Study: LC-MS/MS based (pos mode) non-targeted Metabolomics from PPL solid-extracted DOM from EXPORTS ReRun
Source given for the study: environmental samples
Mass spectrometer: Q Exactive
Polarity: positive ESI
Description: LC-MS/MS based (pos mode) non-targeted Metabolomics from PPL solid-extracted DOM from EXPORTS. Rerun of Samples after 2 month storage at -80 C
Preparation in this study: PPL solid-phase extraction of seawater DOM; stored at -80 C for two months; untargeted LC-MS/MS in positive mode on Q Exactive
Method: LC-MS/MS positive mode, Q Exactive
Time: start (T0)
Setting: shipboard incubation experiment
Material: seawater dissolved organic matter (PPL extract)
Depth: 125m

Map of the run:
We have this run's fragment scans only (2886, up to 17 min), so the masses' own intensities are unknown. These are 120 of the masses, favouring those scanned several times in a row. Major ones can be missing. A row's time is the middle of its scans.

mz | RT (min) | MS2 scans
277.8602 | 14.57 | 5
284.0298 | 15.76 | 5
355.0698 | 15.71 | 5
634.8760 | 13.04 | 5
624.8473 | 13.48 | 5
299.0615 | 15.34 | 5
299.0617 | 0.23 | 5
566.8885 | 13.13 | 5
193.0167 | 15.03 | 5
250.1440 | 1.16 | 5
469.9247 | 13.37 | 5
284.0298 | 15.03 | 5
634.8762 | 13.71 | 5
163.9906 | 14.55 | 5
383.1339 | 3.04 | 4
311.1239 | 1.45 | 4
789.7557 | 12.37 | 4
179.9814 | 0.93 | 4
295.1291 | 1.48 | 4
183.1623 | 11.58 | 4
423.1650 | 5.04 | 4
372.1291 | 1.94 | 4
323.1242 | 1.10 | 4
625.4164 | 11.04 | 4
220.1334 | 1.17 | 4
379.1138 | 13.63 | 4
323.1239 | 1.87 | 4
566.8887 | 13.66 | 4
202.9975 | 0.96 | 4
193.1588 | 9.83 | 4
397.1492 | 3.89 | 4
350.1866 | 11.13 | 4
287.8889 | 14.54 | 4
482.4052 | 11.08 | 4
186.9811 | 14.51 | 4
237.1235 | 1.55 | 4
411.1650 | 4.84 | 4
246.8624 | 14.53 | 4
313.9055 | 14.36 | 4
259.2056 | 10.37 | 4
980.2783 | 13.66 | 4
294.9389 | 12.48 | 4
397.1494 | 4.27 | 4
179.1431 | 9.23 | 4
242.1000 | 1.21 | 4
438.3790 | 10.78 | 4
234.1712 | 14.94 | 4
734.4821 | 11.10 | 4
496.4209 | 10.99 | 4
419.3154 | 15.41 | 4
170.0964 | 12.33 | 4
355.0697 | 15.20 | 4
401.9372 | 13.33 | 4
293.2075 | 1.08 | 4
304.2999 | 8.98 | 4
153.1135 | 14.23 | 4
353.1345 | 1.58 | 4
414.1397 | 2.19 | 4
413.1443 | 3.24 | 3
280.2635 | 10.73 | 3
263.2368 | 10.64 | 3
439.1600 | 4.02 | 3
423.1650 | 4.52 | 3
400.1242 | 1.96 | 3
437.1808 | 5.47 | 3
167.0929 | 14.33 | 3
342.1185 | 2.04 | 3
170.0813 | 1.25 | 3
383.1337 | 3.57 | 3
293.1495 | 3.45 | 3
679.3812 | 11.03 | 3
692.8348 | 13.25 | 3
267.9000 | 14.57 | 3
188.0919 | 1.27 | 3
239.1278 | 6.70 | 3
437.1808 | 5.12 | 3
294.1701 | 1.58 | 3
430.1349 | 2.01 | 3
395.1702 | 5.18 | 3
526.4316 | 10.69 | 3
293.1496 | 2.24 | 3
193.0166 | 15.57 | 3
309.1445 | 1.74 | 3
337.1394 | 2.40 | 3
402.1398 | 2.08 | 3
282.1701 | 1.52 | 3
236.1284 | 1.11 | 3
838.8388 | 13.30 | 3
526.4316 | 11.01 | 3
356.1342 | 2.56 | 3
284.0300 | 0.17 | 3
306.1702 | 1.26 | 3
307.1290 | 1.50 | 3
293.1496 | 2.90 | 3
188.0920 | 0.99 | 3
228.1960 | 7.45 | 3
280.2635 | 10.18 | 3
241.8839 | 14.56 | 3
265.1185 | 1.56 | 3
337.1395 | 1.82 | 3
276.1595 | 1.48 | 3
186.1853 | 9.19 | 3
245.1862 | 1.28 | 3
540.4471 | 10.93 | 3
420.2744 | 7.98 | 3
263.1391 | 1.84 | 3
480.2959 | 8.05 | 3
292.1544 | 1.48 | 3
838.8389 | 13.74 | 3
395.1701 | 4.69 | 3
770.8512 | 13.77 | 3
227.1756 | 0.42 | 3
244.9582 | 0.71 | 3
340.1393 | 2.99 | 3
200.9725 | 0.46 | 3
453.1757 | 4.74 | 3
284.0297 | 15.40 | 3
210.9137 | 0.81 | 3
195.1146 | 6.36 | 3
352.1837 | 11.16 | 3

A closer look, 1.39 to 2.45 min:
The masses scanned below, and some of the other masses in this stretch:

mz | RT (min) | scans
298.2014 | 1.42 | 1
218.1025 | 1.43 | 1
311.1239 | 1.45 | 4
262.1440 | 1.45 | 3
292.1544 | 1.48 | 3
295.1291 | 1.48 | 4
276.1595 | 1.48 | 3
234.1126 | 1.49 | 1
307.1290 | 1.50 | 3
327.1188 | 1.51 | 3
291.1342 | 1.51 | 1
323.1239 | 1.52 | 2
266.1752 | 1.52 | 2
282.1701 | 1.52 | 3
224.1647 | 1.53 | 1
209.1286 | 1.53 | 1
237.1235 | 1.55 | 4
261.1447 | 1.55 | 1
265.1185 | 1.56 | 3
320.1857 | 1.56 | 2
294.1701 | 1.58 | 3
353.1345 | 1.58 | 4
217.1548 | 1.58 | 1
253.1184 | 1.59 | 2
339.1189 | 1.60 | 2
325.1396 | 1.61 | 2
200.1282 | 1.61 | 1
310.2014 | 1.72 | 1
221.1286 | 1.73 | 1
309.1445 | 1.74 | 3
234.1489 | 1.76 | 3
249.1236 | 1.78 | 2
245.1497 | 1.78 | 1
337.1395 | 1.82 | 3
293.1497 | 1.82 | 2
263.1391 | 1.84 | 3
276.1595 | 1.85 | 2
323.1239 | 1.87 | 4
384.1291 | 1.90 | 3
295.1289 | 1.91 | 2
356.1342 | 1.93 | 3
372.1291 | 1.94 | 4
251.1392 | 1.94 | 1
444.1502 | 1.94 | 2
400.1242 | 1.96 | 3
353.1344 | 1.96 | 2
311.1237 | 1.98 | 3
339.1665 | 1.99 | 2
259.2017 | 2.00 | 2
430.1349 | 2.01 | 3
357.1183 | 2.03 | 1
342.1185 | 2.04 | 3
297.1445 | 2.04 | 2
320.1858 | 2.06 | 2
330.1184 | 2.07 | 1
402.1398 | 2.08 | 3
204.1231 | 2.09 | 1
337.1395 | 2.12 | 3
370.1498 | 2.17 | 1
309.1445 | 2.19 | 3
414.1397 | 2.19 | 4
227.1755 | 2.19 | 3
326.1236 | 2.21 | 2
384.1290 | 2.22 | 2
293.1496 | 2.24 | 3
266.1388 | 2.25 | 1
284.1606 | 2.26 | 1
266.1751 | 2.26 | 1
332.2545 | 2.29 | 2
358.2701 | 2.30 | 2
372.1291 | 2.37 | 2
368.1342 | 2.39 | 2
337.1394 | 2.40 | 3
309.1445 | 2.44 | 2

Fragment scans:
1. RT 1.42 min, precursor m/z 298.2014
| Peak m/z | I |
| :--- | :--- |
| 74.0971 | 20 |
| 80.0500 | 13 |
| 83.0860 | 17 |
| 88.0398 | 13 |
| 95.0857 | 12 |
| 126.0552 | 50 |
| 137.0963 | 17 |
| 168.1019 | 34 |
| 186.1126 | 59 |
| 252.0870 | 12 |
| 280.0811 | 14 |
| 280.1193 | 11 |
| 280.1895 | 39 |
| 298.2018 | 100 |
Ion formula C16H28NO4+; adduct and structure open.
Peaks: 298.2018 C16H28NO4+ precursor; 186.1126 C9H16NO3+; 168.1019 C9H14NO2+; 137.0963 C9H13O+; 126.0552 C6H8NO2+; 95.0857 C7H11+; 88.0398 C3H6NO2+; 83.0860 C6H11+; 80.0500 C5H6N+; 74.0971 C4H12N+

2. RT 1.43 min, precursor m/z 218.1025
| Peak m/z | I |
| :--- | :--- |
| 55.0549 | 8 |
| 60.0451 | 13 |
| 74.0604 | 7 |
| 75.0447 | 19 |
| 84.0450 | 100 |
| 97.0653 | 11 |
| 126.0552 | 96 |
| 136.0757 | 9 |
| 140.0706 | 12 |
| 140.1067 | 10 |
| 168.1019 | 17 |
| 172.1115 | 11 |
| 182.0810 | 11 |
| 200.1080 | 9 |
Ion formula C9H16NO5+; adduct and structure open.
Ranked candidates for C9H17NO6 [M+H-H2O]+: COCC1OC(O)C(NC(C)=O)C(O)C1O 0.16; COC1C(CO)OC(O)C(NC(C)=O)C1O 0.05; COC1C(O)C(CO)OC(O)C1NC(C)=O 0.03; none of these 0.76
Peaks: 182.0810 C9H12NO3+; 140.1067 C8H14NO+; 140.0706 C7H10NO2+; 136.0757 C8H10NO+; 126.0552 C6H8NO2+; 97.0653 C6H9O+; 84.0450 C4H6NO+; 75.0447 C3H7O2+; 74.0604 C3H8NO+; 60.0451 C2H6NO+; 55.0549 C4H7+

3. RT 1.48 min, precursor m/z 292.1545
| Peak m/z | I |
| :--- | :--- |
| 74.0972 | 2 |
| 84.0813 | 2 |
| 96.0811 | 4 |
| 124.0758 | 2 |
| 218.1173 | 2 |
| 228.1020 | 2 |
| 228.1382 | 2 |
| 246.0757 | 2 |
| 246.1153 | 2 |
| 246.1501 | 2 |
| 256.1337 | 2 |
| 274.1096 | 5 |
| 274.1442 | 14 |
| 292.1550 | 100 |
Ion formula C16H22NO4+; adduct and structure open.
Peaks: 292.1550 C16H22NO4+ precursor; 274.1442 C16H20NO3+; 256.1337 C16H18NO2+; 246.1501 C15H20NO2+; 228.1382 C15H18NO+; 228.1020 C14H14NO2+; 218.1173 C13H16NO2+; 124.0758 C7H10NO+; 96.0811 C6H10N+; 84.0813 C5H10N+; 74.0972 C4H12N+

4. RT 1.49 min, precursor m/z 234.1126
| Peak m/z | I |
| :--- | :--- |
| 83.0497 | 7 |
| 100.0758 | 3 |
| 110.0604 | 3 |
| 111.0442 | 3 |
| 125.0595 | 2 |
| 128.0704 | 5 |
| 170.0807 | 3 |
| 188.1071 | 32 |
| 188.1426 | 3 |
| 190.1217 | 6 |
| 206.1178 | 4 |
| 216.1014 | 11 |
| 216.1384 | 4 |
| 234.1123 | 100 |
Ion formula C13H16NO3+; adduct and structure open.
Peaks: 234.1123 C13H16NO3+ precursor; 206.1178 C12H16NO2+; 188.1071 C12H14NO+; 170.0807 C8H12NO3+; 128.0704 C6H10NO2+; 125.0595 C7H9O2+; 111.0442 C6H7O2+; 110.0604 C6H8NO+; 100.0758 C5H10NO+; 83.0497 C5H7O+

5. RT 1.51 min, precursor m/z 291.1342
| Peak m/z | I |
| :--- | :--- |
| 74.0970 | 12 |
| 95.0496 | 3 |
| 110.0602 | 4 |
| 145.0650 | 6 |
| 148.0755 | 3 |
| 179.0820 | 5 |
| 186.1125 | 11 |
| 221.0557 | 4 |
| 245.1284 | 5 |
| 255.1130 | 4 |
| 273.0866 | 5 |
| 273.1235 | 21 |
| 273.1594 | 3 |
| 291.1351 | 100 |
Ion formula C15H19N2O4+; adduct and structure open.
Peaks: 291.1351 C15H19N2O4+ precursor; 273.1235 C15H17N2O3+; 255.1130 C15H15N2O2+; 245.1284 C14H17N2O2+; 221.0557 C10H9N2O4+; 186.1125 C9H16NO3+; 179.0820 C9H11N2O2+; 148.0755 C9H10NO+; 145.0650 C10H9O+; 110.0602 C6H8NO+; 95.0496 C6H7O+; 74.0970 C4H12N+

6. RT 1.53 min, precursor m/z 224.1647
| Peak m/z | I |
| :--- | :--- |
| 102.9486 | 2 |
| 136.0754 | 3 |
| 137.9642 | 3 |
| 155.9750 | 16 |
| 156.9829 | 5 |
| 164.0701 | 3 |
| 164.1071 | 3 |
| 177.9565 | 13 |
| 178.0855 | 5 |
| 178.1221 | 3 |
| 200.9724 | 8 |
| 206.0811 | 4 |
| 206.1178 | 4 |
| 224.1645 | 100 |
Best ion formula, uncertain: C13H22NO2+. A better scan would help confirm this.

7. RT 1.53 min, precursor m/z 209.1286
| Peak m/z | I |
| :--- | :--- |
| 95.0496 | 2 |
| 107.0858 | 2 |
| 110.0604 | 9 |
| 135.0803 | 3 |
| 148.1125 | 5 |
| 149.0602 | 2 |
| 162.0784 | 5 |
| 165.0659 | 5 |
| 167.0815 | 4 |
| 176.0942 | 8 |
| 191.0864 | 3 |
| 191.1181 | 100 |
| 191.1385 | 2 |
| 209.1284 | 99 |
Ion formula C11H17N2O2+; adduct and structure open.
Peaks: 209.1284 C11H17N2O2+ precursor; 191.1181 C11H15N2O+; 165.0659 C8H9N2O2+; 148.1125 C10H14N+; 110.0604 C6H8NO+

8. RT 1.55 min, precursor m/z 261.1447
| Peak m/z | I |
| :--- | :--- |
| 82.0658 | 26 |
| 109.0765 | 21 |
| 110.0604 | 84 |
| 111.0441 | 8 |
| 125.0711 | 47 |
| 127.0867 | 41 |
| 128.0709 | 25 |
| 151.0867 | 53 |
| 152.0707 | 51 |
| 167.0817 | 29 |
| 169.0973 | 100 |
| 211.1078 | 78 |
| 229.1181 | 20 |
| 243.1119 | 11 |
Ion C11H21N2O5+, likely [M+H]+ of C11H20N2O5; structure open.
Peaks: 229.1181 C10H17N2O4+; 211.1078 C10H15N2O3+; 169.0973 C8H13N2O2+; 167.0817 C8H11N2O2+; 152.0707 C8H10NO2+; 151.0867 C8H11N2O+; 128.0709 C6H10NO2+; 127.0867 C6H11N2O+; 125.0711 C6H9N2O+; 111.0441 C6H7O2+; 110.0604 C6H8NO+; 109.0765 C6H9N2+; 82.0658 C5H8N+

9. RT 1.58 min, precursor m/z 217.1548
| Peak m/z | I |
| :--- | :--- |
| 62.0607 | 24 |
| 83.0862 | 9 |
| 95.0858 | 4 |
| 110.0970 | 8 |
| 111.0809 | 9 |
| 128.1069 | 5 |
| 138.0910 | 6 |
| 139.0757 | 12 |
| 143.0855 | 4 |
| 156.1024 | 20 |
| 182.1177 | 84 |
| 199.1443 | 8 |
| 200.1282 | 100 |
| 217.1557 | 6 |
Ion C10H21N2O3+, likely [M+H]+ of C10H20N2O3; structure open.
Ranked candidates for C10H20N2O3 [M+H]+: N'-(2-hydroxyethyl)octanediamide, NC(=O)CCCCCCC(=O)NCCO 0.10; none of these 0.90
Peaks: 217.1557 C10H21N2O3+ precursor; 200.1282 C10H18NO3+; 199.1443 C10H19N2O2+; 182.1177 C10H16NO2+; 156.1024 C8H14NO2+; 139.0757 C8H11O2+; 138.0910 C8H12NO+; 128.1069 C7H14NO+; 111.0809 C7H11O+; 110.0970 C7H12N+; 83.0862 C6H11+; 62.0607 C2H8NO+

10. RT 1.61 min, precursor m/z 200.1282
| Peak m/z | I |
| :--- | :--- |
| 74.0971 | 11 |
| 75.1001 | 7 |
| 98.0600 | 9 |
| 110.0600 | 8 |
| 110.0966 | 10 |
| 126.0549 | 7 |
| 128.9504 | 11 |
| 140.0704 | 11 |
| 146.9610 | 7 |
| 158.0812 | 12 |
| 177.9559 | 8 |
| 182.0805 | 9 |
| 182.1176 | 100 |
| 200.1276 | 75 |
Comes out with scan 9, and together they fit one molecule, C10H20N2O3, as [M+H]+ there and [M+H-NH3]+ here. The ion is then C10H18NO3+.
Ranked candidates for C10H19NO4 [M+H-H2O]+: O=C(O)CCCCCCC(=O)NCCO (in silico) 0.08; NCCOC(=O)CCCCCCC(=O)O (in silico) 0.03; none of these 0.89
Peaks: 200.1276 C10H18NO3+ precursor; 182.1176 C10H16NO2+; 158.0812 C7H12NO3+; 140.0704 C7H10NO2+; 126.0549 C6H8NO2+; 110.0966 C7H12N+; 110.0600 C6H8NO+; 98.0600 C5H8NO+; 74.0971 C4H12N+

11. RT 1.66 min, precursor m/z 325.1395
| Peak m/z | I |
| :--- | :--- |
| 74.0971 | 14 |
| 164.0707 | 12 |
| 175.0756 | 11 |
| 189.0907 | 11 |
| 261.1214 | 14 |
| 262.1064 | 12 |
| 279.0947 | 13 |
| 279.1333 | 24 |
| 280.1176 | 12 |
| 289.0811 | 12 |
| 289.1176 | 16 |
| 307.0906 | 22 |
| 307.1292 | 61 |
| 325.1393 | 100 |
Ion formula C15H21N2O6+; adduct and structure open.
Peaks: 325.1393 C15H21N2O6+ precursor; 307.1292 C15H19N2O5+; 189.0907 C12H13O2+; 175.0756 C11H11O2+; 164.0707 C9H10NO2+; 74.0971 C4H12N+

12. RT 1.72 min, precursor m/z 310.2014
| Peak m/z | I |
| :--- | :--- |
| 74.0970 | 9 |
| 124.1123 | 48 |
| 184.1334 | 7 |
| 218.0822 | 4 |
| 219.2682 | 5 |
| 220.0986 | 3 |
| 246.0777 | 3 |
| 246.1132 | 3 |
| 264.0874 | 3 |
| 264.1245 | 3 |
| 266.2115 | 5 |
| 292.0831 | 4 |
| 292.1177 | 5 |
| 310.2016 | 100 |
Ion formula C17H28NO4+; adduct and structure open.
Peaks: 310.2016 C17H28NO4+ precursor; 266.2115 C16H28NO2+; 184.1334 C10H18NO2+; 124.1123 C8H14N+; 74.0970 C4H12N+

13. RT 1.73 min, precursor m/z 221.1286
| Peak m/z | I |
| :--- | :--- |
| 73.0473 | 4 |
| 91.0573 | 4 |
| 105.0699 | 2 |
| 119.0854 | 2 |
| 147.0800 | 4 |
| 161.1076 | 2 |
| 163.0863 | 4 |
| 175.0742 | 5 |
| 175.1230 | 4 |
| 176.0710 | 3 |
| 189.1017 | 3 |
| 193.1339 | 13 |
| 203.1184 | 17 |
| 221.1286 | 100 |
Ion formula C12H17N2O2+; adduct and structure open.
Peaks: 221.1286 C12H17N2O2+ precursor; 203.1184 C12H15N2O+; 193.1339 C11H17N2O+; 176.0710 C10H10NO2+; 175.1230 C11H15N2+; 163.0863 C9H11N2O+; 161.1076 C10H13N2+; 147.0800 C10H11O+; 119.0854 C9H11+; 105.0699 C8H9+

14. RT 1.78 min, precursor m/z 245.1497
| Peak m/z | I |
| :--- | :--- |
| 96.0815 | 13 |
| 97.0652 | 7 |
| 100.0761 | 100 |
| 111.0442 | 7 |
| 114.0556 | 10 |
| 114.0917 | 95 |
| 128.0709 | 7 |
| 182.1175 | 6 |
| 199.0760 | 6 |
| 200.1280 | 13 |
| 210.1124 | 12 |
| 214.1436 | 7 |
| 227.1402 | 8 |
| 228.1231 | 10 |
Ion formula C11H21N2O4+; adduct and structure open.
Peaks: 228.1231 C11H18NO4+; 227.1402 C11H19N2O3+; 210.1124 C11H16NO3+; 200.1280 C10H18NO3+; 182.1175 C10H16NO2+; 128.0709 C6H10NO2+; 114.0917 C6H12NO+; 114.0556 C5H8NO2+; 111.0442 C6H7O2+; 100.0761 C5H10NO+; 97.0652 C6H9O+; 96.0815 C6H10N+

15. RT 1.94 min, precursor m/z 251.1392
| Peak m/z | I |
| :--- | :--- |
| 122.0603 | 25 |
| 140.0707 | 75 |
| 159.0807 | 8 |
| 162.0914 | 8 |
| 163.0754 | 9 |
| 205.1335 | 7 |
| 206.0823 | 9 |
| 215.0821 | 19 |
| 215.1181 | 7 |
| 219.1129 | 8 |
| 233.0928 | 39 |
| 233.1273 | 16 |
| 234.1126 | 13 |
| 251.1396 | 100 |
Ion formula C13H19N2O3+; adduct and structure open.
Peaks: 251.1396 C13H19N2O3+ precursor; 234.1126 C13H16NO3+; 219.1129 C12H15N2O2+; 215.1181 C13H15N2O+; 206.0823 C11H12NO3+; 205.1335 C12H17N2O+; 163.0754 C10H11O2+; 162.0914 C10H12NO+; 159.0807 C11H11O+; 140.0707 C7H10NO2+; 122.0603 C7H8NO+

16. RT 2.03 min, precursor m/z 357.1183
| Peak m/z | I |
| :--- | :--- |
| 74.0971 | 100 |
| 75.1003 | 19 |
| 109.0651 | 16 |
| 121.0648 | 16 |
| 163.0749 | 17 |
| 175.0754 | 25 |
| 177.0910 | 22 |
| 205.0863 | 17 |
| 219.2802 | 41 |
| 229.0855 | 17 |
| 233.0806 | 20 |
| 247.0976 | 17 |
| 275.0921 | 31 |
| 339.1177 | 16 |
Best ion formula, uncertain: C16H21O9+.
Peaks: 275.0921 C15H15O5+; 247.0976 C14H15O4+; 233.0806 C13H13O4+; 205.0863 C12H13O3+; 177.0910 C11H13O2+; 175.0754 C11H11O2+; 163.0749 C10H11O2+; 121.0648 C8H9O+; 109.0651 C7H9O+

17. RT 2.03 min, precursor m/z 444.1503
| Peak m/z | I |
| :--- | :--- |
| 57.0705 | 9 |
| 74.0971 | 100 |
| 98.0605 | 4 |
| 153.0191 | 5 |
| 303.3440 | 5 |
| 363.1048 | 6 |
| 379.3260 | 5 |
Precursor ion composition C19H26NO11+; no structure assigned.
Peaks: 153.0191 C7H5O4+; 57.0705 C4H9+

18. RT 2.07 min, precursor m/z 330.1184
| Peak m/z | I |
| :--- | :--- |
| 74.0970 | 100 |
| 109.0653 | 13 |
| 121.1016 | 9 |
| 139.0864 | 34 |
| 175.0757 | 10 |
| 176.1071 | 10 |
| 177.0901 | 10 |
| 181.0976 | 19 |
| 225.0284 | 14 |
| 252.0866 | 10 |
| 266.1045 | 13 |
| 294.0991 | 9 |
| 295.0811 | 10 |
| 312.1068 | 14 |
Ion formula C14H20NO8+; adduct and structure open. Another ion of the same compound would help confirm this.
Peaks: 295.0811 C14H15O7+; 252.0866 C12H14NO5+; 225.0284 C9H7NO6+•; 176.1071 C11H14NO+; 175.0757 C11H11O2+; 121.1016 C9H13+; 109.0653 C7H9O+; 74.0970 C4H12N+

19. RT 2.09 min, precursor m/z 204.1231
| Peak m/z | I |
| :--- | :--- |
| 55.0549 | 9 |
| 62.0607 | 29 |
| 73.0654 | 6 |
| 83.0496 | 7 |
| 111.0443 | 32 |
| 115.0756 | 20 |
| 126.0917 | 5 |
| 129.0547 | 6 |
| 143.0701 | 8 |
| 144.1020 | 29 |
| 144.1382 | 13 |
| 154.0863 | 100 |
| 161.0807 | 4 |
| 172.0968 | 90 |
Ion formula C9H18NO4+; adduct and structure open.
Peaks: 172.0968 C8H14NO3+; 161.0807 C7H13O4+; 154.0863 C8H12NO2+; 144.1020 C7H14NO2+; 143.0701 C7H11O3+; 129.0547 C6H9O3+; 126.0917 C7H12NO+; 115.0756 C6H11O2+; 111.0443 C6H7O2+; 83.0496 C5H7O+; 73.0654 C4H9O+; 62.0607 C2H8NO+; 55.0549 C4H7+

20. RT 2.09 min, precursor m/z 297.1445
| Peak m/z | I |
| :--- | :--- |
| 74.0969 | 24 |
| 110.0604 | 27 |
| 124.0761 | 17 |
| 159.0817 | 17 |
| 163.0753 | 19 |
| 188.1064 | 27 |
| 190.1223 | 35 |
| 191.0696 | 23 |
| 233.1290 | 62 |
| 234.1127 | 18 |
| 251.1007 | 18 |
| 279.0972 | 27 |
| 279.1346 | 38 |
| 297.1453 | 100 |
Ion formula C14H21N2O5+; adduct and structure open.
Peaks: 297.1453 C14H21N2O5+ precursor; 279.1346 C14H19N2O4+; 234.1127 C13H16NO3+; 233.1290 C13H17N2O2+; 190.1223 C12H16NO+; 163.0753 C10H11O2+; 159.0817 C11H11O+; 124.0761 C7H10NO+; 110.0604 C6H8NO+; 74.0969 C4H12N+

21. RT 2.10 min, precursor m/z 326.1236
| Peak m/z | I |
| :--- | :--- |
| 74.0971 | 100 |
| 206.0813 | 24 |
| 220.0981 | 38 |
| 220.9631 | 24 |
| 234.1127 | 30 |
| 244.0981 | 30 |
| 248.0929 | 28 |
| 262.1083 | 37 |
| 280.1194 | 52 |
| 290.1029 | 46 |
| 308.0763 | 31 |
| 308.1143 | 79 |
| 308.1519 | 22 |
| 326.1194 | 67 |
Ion C15H20NO7+, likely [M+H]+ of C15H19NO7; structure open.
Peaks: 308.1143 C15H18NO6+; 290.1029 C15H16NO5+; 280.1194 C14H18NO5+; 262.1083 C14H16NO4+; 248.0929 C13H14NO4+; 244.0981 C14H14NO3+; 234.1127 C13H16NO3+; 220.0981 C12H14NO3+; 206.0813 C11H12NO3+; 74.0971 C4H12N+

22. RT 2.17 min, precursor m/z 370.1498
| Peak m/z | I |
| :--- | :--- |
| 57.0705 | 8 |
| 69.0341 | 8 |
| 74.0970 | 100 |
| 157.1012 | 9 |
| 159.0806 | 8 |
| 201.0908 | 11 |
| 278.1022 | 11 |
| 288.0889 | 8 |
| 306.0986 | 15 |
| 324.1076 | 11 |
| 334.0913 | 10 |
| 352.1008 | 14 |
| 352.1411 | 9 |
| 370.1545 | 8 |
Best ion formula, uncertain: C17H24NO8+.
Peaks: 370.1545 C17H24NO8+ precursor; 306.0986 C15H16NO6+; 278.1022 C14H16NO5+; 201.0908 C13H13O2+; 159.0806 C11H11O+; 157.1012 C12H13+; 74.0970 C4H12N+; 69.0341 C4H5O+; 57.0705 C4H9+

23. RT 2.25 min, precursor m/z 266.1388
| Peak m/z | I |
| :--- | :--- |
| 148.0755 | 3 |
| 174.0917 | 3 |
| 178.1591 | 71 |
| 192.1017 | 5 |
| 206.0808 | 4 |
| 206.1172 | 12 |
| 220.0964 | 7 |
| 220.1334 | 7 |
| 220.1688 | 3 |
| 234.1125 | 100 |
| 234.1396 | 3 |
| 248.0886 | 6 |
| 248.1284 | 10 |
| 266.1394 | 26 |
Ion formula C14H20NO4+; adduct and structure open.
Peaks: 266.1394 C14H20NO4+ precursor; 248.1284 C14H18NO3+; 234.1125 C13H16NO3+; 220.1334 C13H18NO2+; 206.1172 C12H16NO2+; 192.1017 C11H14NO2+; 178.1591 C12H20N+

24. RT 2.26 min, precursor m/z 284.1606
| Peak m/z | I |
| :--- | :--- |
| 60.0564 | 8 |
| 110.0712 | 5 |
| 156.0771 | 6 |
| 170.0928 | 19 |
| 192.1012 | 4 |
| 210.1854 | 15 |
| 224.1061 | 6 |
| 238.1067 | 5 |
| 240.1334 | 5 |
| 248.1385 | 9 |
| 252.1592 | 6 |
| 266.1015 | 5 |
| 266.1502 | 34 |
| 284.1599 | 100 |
Mass differences fit H2O to 266.1502. Small ions: 170.0928 C7H12N3O2+, 156.0771 C6H10N3O2+, 110.0712 C5H8N3+.

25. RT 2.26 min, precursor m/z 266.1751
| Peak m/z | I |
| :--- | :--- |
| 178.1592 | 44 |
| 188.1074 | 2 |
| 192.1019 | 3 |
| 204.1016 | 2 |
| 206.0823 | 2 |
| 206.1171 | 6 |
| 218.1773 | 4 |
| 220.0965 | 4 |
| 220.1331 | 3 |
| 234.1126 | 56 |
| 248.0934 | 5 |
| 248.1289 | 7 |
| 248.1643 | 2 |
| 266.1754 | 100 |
Ion formula C15H24NO3+; adduct and structure open.

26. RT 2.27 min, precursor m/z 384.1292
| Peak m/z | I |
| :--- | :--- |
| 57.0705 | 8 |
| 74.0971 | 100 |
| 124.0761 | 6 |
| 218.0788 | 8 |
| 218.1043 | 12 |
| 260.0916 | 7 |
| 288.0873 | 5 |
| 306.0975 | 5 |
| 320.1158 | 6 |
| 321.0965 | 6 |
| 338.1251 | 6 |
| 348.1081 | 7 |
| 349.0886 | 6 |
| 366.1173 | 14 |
Best ion formula, uncertain: C17H22NO9+. A better scan would help confirm this.
Peaks: 348.1081 C17H18NO7+; 338.1251 C16H20NO7+; 306.0975 C15H16NO6+; 288.0873 C15H14NO5+; 260.0916 C14H14NO4+; 124.0761 C7H10NO+; 74.0971 C4H12N+; 57.0705 C4H9+

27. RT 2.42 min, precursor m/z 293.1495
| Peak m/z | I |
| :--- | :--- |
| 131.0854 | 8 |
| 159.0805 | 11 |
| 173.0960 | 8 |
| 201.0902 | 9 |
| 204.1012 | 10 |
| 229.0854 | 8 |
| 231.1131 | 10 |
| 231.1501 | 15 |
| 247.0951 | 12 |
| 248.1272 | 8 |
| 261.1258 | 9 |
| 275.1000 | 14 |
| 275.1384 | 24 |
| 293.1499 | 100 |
Best ion formula, uncertain: C15H21N2O4+.
Peaks: 293.1499 C15H21N2O4+ precursor; 231.1501 C14H19N2O+; 231.1131 C13H15N2O2+; 173.0960 C12H13O+; 159.0805 C11H11O+; 131.0854 C10H11+

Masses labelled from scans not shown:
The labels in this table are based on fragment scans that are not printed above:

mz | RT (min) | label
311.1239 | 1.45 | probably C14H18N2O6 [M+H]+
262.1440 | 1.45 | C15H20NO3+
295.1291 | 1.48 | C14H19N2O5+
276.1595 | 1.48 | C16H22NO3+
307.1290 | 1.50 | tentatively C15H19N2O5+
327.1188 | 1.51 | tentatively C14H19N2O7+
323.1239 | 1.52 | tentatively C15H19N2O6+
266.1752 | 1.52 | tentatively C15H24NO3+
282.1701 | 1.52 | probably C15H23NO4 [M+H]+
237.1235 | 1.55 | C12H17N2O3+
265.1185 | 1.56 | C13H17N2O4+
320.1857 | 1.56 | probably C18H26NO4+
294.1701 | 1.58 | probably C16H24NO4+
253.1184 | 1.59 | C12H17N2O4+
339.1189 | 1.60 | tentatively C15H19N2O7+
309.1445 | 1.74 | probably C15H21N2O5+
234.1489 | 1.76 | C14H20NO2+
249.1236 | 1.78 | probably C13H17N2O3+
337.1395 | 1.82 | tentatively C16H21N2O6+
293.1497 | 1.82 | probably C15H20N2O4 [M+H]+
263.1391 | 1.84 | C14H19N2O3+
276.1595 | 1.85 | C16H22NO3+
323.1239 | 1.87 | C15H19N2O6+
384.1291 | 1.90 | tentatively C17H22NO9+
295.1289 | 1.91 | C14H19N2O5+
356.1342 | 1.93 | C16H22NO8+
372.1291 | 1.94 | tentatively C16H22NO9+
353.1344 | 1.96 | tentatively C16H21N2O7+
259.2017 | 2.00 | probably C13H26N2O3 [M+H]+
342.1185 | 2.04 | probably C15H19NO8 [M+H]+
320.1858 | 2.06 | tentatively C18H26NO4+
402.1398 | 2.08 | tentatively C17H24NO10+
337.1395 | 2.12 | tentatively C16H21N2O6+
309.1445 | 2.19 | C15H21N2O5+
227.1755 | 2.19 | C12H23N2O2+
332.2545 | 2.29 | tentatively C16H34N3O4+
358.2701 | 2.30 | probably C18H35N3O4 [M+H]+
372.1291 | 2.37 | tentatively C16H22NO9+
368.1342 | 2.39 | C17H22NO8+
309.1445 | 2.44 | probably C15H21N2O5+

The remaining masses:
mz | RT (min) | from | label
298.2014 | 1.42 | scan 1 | C16H28NO4+
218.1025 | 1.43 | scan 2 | C9H16NO5+
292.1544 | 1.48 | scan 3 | C16H22NO4+
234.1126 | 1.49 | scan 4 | C13H16NO3+
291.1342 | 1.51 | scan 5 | C15H19N2O4+
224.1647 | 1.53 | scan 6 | tentatively C13H22NO2+
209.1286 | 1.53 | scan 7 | C11H17N2O2+
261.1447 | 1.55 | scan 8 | probably C11H20N2O5 [M+H]+
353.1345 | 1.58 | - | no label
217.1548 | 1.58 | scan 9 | probably C10H20N2O3 [M+H]+
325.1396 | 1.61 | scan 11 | C15H21N2O6+
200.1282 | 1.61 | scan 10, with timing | probably [M+H-NH3]+ of the molecule that gives 217.1548 (C10H20N2O3)
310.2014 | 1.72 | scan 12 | C17H28NO4+
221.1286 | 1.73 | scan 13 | C12H17N2O2+
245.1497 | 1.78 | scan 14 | C11H21N2O4+
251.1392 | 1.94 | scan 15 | C13H19N2O3+
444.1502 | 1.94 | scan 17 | C19H26NO11+
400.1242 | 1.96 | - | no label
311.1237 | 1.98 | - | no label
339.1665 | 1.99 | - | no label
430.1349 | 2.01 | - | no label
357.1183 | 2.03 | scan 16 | tentatively C16H21O9+
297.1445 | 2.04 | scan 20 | C14H21N2O5+
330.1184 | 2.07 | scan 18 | probably C14H20NO8+
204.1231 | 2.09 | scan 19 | C9H18NO4+
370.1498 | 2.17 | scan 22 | tentatively C17H24NO8+
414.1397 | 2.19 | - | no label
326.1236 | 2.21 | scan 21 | probably C15H19NO7 [M+H]+
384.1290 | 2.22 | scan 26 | tentatively C17H22NO9+
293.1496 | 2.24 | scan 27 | tentatively C15H21N2O4+
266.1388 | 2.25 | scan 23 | C14H20NO4+
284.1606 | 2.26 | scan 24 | no label
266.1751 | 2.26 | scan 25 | probably C15H24NO3+
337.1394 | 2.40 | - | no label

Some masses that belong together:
- At 1.58 min, 2 masses probably come from one molecule, C10H20N2O3: 217.1548 [M+H]+ and 200.1282 [M+H-NH3]+.